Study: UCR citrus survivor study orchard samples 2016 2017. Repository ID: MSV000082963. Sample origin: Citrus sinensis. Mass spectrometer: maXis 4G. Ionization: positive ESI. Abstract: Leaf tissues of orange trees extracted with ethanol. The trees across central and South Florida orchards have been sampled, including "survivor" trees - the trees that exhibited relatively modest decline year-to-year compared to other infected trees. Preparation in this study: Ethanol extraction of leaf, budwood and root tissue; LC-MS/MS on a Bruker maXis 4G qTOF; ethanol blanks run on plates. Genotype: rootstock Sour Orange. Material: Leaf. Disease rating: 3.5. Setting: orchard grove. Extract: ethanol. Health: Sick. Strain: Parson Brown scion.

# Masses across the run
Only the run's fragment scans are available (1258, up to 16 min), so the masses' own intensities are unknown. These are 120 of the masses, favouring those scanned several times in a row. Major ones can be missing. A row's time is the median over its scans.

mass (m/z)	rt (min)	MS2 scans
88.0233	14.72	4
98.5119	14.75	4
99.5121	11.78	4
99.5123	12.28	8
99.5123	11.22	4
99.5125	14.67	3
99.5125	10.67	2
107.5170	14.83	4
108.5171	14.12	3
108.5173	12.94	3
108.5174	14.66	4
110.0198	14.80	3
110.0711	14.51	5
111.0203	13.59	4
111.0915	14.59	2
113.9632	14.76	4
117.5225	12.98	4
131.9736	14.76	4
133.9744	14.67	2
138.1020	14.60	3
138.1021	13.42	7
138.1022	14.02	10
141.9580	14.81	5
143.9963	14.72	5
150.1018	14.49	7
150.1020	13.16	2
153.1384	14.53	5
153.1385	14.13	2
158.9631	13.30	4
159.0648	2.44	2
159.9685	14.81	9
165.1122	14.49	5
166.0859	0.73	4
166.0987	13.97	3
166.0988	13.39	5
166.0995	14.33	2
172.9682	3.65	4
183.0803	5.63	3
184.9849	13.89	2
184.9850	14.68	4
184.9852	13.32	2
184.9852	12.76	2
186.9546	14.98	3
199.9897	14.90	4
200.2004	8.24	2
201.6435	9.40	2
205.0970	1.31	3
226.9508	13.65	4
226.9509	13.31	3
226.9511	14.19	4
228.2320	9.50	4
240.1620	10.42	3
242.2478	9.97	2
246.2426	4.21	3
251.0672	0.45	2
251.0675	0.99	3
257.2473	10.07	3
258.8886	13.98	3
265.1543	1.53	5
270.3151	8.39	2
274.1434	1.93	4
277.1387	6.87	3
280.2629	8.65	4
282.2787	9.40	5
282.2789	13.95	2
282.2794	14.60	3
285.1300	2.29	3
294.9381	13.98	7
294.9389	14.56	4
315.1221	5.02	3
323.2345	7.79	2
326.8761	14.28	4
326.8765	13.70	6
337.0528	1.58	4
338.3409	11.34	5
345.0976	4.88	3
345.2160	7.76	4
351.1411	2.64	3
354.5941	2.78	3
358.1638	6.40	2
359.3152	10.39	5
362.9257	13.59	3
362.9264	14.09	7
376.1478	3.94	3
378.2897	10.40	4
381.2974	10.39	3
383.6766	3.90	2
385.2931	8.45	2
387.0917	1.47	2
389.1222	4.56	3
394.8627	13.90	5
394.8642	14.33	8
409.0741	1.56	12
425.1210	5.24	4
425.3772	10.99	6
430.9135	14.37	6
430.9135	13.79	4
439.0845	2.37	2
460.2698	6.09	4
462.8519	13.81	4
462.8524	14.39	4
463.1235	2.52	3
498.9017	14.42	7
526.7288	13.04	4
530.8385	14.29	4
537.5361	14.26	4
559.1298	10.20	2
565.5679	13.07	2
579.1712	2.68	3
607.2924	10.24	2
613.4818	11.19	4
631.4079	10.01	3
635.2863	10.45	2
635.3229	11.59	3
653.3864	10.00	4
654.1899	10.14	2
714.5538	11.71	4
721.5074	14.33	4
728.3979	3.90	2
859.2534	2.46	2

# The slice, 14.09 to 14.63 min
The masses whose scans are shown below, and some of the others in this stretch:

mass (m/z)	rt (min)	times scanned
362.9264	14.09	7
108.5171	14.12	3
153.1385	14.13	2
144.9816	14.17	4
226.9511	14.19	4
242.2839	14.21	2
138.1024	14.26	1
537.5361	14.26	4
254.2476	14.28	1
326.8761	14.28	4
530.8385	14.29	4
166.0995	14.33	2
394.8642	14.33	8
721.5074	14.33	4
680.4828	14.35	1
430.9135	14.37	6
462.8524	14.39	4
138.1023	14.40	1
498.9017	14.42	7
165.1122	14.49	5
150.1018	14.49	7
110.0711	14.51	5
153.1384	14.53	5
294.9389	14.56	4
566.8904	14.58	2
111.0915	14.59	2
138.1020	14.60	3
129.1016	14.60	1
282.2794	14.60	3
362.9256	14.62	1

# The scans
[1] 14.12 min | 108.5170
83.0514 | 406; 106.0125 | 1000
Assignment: Reads as inorganic or metal-containing ion. A better scan would help confirm this. Confidence 0.66.

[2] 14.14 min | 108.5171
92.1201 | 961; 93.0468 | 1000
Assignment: Reads as inorganic or metal-containing ion. A better scan would help confirm this. Confidence 0.73.

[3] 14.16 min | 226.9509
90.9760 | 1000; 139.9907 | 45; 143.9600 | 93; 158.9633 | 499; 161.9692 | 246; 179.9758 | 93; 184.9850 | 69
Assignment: Reads as salt cluster ion. Confidence 0.80.

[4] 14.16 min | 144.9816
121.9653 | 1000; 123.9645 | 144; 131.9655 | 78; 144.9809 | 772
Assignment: Reads as inorganic or metal-containing ion. Confidence 0.80.

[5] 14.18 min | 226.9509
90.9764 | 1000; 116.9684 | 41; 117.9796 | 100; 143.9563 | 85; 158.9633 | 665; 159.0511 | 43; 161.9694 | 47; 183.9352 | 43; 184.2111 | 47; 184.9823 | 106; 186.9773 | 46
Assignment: Reads as salt cluster ion. A better scan would help confirm this. Confidence 0.95.

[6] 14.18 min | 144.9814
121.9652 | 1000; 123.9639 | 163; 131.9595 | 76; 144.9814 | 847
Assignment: Reads as inorganic or metal-containing ion. Confidence 0.80.

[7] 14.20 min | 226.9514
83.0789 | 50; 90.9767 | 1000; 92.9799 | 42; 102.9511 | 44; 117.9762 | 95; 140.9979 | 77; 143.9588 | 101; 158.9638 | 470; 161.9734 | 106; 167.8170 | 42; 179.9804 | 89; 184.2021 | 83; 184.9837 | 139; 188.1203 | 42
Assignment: Reads as salt cluster ion. Confidence 0.80.

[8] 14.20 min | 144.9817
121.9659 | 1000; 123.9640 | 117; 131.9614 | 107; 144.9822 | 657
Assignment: Reads as inorganic or metal-containing ion. Confidence 0.80.

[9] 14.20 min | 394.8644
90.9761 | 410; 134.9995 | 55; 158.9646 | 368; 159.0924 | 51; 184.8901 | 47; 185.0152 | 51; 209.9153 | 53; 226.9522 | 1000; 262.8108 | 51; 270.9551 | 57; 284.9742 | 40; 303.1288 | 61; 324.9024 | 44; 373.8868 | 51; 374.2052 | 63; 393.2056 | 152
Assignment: Reads as inorganic or metal-containing ion. Confidence 0.80.

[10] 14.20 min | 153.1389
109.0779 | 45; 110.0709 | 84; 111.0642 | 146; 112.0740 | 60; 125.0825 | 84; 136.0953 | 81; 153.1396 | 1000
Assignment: Best ion formula, uncertain: C9H17N2+. A better scan would help confirm this.

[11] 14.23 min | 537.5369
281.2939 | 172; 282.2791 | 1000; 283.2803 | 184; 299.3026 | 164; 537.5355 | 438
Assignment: Assigned product ions: 299.3026 C18H39N2O+, 282.2791 C18H36NO+, 281.2939 C18H37N2+. [M+H]+ of C34H68N2O2; a weak lead is N-[2-(hexadecanoylamino)ethyl]hexadecanamide, CCCCCCCCCCCCCCCC(=O)NCCNC(=O)CCCCCCCCCCCCCCC or something close to it. Confidence 0.65.

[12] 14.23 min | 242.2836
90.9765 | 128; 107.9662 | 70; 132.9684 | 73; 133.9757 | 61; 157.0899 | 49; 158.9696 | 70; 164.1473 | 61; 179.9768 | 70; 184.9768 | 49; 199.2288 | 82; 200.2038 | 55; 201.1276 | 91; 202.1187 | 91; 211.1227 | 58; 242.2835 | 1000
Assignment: Best ion formula, uncertain: C16H36N+.

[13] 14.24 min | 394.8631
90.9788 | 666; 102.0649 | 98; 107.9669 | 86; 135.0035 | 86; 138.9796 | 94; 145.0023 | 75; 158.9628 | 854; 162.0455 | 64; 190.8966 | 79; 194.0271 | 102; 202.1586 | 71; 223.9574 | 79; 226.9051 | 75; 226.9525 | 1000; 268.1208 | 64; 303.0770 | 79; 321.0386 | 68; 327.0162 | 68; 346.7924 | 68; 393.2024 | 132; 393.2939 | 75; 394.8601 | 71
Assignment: Reads as inorganic or metal-containing ion. Confidence 0.80.

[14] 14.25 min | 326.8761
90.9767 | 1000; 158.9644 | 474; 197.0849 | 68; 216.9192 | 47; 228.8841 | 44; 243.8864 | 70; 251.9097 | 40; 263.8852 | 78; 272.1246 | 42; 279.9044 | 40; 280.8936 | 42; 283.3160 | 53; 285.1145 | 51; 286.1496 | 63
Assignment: Reads as inorganic or metal-containing ion. Confidence 0.80.

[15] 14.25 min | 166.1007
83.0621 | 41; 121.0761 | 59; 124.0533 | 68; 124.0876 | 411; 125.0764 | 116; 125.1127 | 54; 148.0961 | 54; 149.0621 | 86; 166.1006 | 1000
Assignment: Precursor loses C3H6 to 124.0533. Formula: undetermined. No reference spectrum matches.

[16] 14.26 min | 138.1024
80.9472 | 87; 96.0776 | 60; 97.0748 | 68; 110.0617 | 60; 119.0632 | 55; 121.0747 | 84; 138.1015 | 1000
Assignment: Precursor loses NH3 to 121.0747. Peaks explained: 121.0747 C7H9N2+, 97.0748 C5H9N2+. Best ion formula, uncertain: C7H12N3+.

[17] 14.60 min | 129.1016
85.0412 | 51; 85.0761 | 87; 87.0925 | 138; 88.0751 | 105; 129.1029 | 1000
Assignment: Assigned ions: 88.0751 C4H10NO+, 87.0925 C4H11N2+, 85.0761 C4H9N2+. Ion formula C6H13N2O+; adduct and structure open. Confidence 1.00.

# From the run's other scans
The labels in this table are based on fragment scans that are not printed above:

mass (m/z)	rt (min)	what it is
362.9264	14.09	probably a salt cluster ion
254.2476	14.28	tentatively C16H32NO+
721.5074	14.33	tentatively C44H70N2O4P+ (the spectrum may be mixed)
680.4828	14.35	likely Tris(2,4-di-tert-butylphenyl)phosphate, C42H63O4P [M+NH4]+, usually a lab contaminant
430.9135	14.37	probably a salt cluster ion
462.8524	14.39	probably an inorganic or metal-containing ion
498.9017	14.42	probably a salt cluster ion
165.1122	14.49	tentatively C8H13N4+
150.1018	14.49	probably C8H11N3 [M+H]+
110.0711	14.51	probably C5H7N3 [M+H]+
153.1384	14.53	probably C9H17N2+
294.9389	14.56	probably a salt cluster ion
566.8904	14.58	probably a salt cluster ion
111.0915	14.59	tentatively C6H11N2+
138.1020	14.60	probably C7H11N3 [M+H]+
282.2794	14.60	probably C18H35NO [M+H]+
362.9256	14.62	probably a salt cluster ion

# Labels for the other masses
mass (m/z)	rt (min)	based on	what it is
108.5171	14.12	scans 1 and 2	probably an inorganic or metal-containing ion
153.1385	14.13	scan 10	tentatively C9H17N2+
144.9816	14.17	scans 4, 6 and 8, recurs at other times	probably an inorganic or metal-containing ion (perhaps background, or a peak's tail)
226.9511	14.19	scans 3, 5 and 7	probably a salt cluster ion
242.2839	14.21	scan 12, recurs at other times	tentatively C16H36N+ (perhaps background, or a peak's tail)
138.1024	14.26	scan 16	tentatively C7H12N3+
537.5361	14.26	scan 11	tentatively N-[2-(hexadecanoylamino)ethyl]hexadecanamide or an isomer, C34H68N2O2 [M+H]+, usually a lab contaminant
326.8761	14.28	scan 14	probably an inorganic or metal-containing ion
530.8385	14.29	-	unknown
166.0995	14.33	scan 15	unknown
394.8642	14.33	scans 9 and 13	probably an inorganic or metal-containing ion
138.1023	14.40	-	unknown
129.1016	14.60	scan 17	C6H13N2O+